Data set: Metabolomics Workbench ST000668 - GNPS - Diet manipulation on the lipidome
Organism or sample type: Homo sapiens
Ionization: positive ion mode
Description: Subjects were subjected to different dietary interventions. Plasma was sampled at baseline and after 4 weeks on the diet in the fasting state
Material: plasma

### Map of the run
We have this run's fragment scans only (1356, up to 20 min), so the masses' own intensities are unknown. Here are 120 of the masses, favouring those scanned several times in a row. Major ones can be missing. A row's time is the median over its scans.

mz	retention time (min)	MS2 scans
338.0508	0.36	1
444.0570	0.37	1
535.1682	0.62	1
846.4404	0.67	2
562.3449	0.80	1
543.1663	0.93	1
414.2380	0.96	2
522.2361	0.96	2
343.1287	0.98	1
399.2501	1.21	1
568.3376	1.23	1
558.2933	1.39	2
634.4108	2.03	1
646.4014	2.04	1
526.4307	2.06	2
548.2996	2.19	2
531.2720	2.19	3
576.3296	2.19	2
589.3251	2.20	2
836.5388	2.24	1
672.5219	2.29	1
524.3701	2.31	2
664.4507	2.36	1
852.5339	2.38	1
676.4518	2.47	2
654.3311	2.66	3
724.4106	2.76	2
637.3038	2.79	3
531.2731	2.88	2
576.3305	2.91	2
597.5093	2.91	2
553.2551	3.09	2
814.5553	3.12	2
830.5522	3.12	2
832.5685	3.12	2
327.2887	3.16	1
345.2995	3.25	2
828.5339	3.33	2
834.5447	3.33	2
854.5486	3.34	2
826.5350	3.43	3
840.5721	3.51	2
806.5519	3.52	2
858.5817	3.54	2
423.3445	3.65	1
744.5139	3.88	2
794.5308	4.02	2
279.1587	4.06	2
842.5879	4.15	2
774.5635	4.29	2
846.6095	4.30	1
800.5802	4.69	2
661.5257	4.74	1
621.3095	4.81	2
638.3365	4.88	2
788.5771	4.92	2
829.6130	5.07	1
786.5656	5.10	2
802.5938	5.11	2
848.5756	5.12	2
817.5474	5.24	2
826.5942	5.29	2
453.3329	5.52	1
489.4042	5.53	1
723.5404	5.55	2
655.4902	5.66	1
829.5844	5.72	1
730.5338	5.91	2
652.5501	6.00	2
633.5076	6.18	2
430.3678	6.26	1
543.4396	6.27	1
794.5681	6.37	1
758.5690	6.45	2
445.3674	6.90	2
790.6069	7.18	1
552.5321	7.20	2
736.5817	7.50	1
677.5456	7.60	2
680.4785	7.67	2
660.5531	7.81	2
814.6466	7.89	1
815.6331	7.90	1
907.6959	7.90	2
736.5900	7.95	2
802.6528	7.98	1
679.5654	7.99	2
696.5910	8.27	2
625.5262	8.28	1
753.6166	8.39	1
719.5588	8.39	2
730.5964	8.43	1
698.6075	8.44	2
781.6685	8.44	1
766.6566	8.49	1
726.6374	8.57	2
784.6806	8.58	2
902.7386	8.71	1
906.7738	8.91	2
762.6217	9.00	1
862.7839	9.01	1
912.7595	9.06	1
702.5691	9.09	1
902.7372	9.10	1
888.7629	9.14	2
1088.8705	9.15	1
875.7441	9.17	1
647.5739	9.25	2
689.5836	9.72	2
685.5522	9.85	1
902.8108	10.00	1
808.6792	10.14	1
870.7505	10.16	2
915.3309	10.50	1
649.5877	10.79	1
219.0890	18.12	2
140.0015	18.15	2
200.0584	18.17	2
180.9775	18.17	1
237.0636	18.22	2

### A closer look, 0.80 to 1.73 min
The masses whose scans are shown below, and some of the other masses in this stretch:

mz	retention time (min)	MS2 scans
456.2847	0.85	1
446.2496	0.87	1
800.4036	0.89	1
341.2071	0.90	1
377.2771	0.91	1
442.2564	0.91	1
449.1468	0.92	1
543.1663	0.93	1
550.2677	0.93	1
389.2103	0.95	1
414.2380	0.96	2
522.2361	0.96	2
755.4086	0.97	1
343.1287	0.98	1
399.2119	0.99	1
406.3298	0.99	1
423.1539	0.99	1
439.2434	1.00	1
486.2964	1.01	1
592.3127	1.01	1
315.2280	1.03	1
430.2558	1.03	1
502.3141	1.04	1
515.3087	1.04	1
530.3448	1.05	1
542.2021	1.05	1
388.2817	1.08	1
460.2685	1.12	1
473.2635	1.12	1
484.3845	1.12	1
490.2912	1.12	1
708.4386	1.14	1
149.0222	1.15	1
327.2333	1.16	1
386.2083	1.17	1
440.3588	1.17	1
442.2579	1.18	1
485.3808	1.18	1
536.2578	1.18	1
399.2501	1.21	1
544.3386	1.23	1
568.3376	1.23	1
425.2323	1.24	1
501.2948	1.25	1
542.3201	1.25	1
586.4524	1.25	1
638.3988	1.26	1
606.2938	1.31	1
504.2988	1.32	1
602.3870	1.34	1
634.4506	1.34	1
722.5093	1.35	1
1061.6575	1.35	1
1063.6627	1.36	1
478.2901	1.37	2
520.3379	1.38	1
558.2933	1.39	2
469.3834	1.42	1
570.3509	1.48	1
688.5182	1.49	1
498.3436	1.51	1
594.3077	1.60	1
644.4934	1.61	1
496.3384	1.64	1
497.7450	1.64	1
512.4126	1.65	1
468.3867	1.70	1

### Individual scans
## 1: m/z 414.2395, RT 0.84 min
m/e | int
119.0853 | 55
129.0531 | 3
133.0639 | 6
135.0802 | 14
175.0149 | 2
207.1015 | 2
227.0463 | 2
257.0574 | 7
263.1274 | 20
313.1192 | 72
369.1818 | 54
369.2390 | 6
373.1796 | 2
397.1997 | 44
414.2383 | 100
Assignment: Mass differences fit C2H7N to 369.1818. Small ions: 119.0853 C9H11+. Candidate ion formulas, none certain: C21H37NO5P+, score 0.39. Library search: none.

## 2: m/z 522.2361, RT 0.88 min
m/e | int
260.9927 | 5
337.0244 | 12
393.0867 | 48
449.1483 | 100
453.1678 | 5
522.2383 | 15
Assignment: No confident formula. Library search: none.

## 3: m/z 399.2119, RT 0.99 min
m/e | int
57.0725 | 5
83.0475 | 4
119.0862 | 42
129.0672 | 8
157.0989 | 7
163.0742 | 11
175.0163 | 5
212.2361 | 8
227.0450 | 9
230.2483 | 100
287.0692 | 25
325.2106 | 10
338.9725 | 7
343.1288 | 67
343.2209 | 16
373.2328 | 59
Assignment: Mass differences fit C2H2O3 to 325.2106. Small ions: 119.0862 C9H11+. No confident formula. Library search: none.

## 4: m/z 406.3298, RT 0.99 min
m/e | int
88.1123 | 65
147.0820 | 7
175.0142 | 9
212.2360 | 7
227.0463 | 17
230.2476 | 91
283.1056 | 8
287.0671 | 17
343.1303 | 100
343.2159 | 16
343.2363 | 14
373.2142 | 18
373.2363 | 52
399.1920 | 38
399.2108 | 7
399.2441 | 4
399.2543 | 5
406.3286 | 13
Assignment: Ion formula probably C25H44NO3+. Some main peaks are unassigned, so the spectrum may be mixed.

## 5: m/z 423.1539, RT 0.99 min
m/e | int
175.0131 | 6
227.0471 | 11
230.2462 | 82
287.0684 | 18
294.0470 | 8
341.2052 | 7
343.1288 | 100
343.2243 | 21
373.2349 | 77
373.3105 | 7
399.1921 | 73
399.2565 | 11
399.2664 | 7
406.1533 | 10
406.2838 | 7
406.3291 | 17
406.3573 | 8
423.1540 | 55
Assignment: Ion formula probably C23H23N2O6+. Some main peaks are unassigned, so the spectrum may be mixed.

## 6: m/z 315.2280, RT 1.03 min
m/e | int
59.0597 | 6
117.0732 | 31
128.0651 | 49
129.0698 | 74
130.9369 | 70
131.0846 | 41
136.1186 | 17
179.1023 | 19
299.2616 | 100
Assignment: Small ions: 59.0597 C2H7N2+. No confident formula. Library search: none.

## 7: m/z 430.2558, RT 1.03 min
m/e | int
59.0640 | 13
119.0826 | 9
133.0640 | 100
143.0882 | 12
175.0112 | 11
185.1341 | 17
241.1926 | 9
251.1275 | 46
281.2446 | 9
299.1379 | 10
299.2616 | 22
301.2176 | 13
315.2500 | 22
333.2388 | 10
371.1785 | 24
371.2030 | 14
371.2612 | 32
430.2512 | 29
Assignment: No confident formula. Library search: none.

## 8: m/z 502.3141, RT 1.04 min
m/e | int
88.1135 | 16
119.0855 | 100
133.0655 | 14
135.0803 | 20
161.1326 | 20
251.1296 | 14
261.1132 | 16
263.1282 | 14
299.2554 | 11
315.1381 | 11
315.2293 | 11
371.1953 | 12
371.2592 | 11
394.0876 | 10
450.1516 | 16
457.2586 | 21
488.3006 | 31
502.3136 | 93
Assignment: Mass differences fit C2H7N to 457.2586. Small ions: 161.1326 C12H17+, 119.0855 C9H11+. No confident formula. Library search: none.

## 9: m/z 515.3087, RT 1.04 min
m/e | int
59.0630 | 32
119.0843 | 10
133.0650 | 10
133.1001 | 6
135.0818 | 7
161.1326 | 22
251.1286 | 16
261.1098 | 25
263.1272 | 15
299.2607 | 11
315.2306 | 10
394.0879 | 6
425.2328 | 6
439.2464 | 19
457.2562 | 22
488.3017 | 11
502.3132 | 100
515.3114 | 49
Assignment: Small ions: 161.1326 C12H17+, 133.1001 C10H13+. No confident formula. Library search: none.

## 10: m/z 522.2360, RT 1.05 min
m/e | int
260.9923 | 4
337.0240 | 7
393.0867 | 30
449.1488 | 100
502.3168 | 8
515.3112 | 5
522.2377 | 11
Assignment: Candidate ion formulas, none certain: C23H42NO8P2+, score 0.17. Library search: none.

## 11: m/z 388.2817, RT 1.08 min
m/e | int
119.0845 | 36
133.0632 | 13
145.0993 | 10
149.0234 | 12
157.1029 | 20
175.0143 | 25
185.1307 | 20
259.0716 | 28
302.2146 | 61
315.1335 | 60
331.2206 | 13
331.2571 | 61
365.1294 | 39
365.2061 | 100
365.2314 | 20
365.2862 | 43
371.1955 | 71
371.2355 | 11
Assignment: Small ions: 119.0845 C9H11+. No confident formula. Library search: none.

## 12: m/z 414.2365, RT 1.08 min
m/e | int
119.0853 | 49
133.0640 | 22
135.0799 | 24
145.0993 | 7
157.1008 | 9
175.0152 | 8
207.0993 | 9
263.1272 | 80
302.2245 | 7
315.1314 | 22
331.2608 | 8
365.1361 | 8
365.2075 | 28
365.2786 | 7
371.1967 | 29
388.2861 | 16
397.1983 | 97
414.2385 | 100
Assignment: Small ions: 157.1008 C12H13+, 119.0853 C9H11+. Candidate ion formulas, none certain: C23H32N3O4+, score 0.12. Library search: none.

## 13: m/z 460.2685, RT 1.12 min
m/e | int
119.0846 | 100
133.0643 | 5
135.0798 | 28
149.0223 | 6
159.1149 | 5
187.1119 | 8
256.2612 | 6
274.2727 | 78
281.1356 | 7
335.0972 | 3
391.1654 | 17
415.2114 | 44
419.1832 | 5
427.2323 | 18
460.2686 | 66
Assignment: Ion formula probably C26H38NO6+. This scan alone may not settle the call.
Peak formulas, by exact mass: 460.2686 = C26H38NO6+ (precursor); 427.2323 = C25H33NO5+•; 415.2114 = C24H31O6+ loss of C2H7N; 187.1119 = C13H15O+; 149.0223 = C8H5O3+; 135.0798 = C9H11O+; 133.0643 = C9H9O+; 119.0846 = C9H11+

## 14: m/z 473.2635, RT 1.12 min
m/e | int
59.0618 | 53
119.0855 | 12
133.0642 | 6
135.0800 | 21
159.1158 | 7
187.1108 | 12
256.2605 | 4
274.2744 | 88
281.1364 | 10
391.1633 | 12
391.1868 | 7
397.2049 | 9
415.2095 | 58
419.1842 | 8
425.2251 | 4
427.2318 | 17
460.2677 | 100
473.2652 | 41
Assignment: Composition C22H43NaO7P+; not identified further. This ion alone may not settle the call. Some main peaks are unassigned, so the spectrum may be mixed.

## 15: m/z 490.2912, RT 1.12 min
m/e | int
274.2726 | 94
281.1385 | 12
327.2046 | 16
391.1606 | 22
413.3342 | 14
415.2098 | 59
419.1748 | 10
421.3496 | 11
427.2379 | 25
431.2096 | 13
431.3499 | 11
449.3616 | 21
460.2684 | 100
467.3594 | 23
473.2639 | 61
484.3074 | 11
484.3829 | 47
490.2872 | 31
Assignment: Ion formula probably C22H46NNaO7P+. This ion alone may not settle the call. Some main peaks are unassigned, so the spectrum may be mixed.

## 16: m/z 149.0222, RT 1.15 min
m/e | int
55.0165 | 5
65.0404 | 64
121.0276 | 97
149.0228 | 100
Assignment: Ion formula probably C8H5O3+.
Peak formulas, by exact mass: 149.0228 = C8H5O3+ (precursor); 121.0276 = C7H5O2+ loss of CO

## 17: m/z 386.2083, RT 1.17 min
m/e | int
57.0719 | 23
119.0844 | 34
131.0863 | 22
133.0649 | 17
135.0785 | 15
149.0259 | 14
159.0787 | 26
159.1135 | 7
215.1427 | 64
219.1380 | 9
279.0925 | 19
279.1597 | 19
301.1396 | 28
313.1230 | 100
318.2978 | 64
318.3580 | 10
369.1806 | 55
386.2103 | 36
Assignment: Ion formula probably C21H28N3O4+. This scan alone may not settle the call.
Peak formulas, by exact mass: 386.2103 = C21H28N3O4+ (precursor); 369.1806 = C21H25N2O4+ loss of NH3; 279.1597 = C16H23O4+ loss of C5H5N3; 219.1380 = C14H19O2+ loss of C7H9N3O2; 215.1427 = C15H19O+ loss of C6H9N3O3; 159.1135 = C7H15N2O2+; 159.0787 = C9H9N3+•; 135.0785 = C7H9N3+•; 133.0649 = C9H9O+; 131.0863 = C10H11+; 119.0844 = C9H11+

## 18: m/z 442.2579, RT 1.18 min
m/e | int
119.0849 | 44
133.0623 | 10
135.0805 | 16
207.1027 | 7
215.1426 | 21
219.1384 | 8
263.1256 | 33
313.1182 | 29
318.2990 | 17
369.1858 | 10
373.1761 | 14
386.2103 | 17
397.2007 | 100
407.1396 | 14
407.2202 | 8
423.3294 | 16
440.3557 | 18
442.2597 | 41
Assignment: Mass differences fit C2H7N to 397.2007. Small ions: 135.0805 C9H11O+, 119.0849 C9H11+. No confident formula. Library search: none.

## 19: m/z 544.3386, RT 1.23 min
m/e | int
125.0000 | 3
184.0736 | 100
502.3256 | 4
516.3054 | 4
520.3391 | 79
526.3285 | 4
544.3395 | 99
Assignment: lysophosphatidylcholine; LPC 20:4; C28H50NO7P; [M+H]+.

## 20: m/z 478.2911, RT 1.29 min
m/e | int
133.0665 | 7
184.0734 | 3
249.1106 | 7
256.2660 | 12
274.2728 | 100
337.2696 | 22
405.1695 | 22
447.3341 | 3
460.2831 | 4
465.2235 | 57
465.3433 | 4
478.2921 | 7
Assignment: Tentatively the lipid LPE 18:2 (C23H44NO7P, [M+H]+).

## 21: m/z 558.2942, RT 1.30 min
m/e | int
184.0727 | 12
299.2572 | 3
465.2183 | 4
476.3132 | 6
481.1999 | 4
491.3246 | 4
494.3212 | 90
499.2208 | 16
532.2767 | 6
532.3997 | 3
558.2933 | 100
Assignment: Mass differences fit C3H9N to 499.2208. Candidate ion formulas, none certain: C24H50NO9P2+, score 0.15. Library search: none.

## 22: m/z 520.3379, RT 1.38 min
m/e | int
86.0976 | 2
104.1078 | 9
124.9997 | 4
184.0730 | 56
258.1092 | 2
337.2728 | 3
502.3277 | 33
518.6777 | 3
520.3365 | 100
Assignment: Level 3: LPC 18:2 | C26H50NO7P | [M+H]+.
Peak formulas, by exact mass: 520.3365 = C26H51NO7P+ (precursor); 502.3277 = C26H49NO6P+ loss of H2O; 337.2728 = C21H37O3+ loss of C5H14NO4P; 124.9997 = C2H6O4P+; 104.1078 = C5H14NO+

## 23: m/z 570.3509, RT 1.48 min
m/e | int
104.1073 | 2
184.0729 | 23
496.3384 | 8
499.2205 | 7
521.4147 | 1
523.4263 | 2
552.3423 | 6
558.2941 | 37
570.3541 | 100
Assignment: Level 3: LPC 22:5 | C30H52NO7P | [M+H]+.
Peak formulas, by exact mass: 570.3541 = C30H53NO7P+ (precursor); 552.3423 = C30H51NO6P+ loss of H2O; 104.1073 = C5H14NO+

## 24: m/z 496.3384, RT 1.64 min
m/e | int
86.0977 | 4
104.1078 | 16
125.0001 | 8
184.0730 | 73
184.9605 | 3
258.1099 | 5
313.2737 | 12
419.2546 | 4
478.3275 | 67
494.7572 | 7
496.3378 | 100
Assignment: Lipid: LPC 16:0 (C24H50NO7P, [M+H]+).
Peak formulas, by exact mass: 496.3378 = C24H51NO7P+ (precursor); 478.3275 = C24H49NO6P+ loss of H2O; 419.2546 = C21H40O6P+; 313.2737 = C19H37O3+ loss of C5H14NO4P; 258.1099 = C8H21NO6P+; 125.0001 = C2H6O4P+; 104.1078 = C5H14NO+

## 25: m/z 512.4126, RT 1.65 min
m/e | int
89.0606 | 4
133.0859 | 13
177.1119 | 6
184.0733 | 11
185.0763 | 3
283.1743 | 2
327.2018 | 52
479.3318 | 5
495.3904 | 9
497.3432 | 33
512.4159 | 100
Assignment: Ion C26H58NO8+, likely [M+NH4]+ of C26H54O8; structure open. Likely class: Organooxygen compounds.
Candidates for C26H54O8 [M+NH4]+, with the chance of each: 18% Dodecylheptaglycol, CCCCCCCCCCCCOCCOCCOCCOCCOCCOCCOCCO; 7% CCCCCCCCCCC(C)OCCOCCOCCOCCOCCOCCOCCO (in silico); 6% CCCCCCCC(CCCC)OCCOCCOCCOCCOCCOCCOCCO; 69% not listed
Peak formulas, by exact mass: 512.4159 = C26H58NO8+ (precursor); 495.3904 = C26H55O8+ loss of NH3; 327.2018 = C14H31O8+ loss of C12H27N; 177.1119 = C8H17O4+; 133.0859 = C6H13O3+

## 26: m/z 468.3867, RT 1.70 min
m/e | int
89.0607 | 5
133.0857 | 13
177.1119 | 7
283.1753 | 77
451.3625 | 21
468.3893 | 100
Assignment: Ion C24H54NO7+, likely [M+NH4]+ of C24H50O7; structure open. Likely class: Organooxygen compounds.
Candidates for C24H50O7 [M+NH4]+, with the chance of each: 45% Hexaethylene glycol monododecyl ether, CCCCCCCCCCCCOCCOCCOCCOCCOCCOCCO; 4% CCCCCCCCCCC(C)OCCOCCOCCOCCOCCOCCO (in silico); 3% CCCCCCCC(CCCC)OCCOCCOCCOCCOCCOCCO; 48% not listed
Peak formulas, by exact mass: 468.3893 = C24H54NO7+ (precursor); 451.3625 = C24H51O7+ loss of NH3; 283.1753 = C12H27O7+ loss of C12H27N

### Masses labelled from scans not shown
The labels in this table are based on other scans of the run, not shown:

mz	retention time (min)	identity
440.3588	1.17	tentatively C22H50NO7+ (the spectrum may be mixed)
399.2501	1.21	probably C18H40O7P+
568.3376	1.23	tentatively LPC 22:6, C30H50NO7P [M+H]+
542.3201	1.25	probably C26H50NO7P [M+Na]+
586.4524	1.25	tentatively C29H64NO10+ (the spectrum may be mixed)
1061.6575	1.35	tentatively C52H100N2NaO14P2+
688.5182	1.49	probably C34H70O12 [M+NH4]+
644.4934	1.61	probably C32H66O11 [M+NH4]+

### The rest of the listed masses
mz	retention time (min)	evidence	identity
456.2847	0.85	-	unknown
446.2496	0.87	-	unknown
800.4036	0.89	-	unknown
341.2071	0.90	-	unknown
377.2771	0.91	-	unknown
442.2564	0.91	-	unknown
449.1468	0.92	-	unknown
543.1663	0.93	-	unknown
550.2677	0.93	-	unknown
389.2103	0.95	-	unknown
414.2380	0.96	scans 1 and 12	unknown
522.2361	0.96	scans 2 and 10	unknown
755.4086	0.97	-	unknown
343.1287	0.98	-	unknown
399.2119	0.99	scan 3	unknown
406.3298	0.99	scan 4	tentatively C25H44NO3+ (the spectrum may be mixed)
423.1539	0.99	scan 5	tentatively C23H23N2O6+ (the spectrum may be mixed)
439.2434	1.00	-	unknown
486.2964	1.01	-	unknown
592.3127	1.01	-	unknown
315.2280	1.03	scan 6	unknown
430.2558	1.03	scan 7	unknown
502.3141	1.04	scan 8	unknown
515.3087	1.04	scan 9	unknown
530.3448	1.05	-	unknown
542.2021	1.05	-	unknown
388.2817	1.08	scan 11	unknown
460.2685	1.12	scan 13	tentatively C26H38NO6+
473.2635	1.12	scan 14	probably C22H43NaO7P+ (the spectrum may be mixed)
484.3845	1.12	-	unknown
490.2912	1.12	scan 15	tentatively C22H46NNaO7P+ (the spectrum may be mixed)
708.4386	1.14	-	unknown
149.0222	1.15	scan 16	tentatively C8H5O3+
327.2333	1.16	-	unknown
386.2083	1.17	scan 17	tentatively C21H28N3O4+
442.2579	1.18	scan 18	unknown
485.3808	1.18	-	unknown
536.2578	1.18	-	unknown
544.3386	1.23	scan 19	LPC 20:4, C28H50NO7P [M+H]+
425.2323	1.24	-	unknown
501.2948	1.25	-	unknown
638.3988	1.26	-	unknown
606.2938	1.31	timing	probably [M+K]+ of the molecule that gives 568.3376 (tentatively LPC 22:6)
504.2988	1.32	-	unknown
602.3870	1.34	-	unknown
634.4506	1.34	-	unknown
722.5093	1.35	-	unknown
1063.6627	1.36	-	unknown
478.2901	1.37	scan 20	tentatively LPE 18:2, C23H44NO7P [M+H]+
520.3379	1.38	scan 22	LPC 18:2, C26H50NO7P [M+H]+
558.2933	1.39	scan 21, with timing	probably [M+K]+ of the molecule that gives 520.3379 (LPC 18:2)
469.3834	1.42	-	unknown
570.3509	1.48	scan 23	LPC 22:5, C30H52NO7P [M+H]+
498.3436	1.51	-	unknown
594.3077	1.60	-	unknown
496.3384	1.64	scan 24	LPC 16:0, C24H50NO7P [M+H]+
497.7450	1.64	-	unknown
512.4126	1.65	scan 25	probably C26H54O8 [M+NH4]+
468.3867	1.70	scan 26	probably C24H50O7 [M+NH4]+

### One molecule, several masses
- At 1.23 min, 2 masses probably come from one molecule, tentatively LPC 22:6 (C30H50NO7P): 568.3376 [M+H]+ and 606.2938 [M+K]+.
- At 1.38 min, 2 masses probably come from one molecule, LPC 18:2 (C26H50NO7P): 520.3379 [M+H]+ and 558.2933 [M+K]+.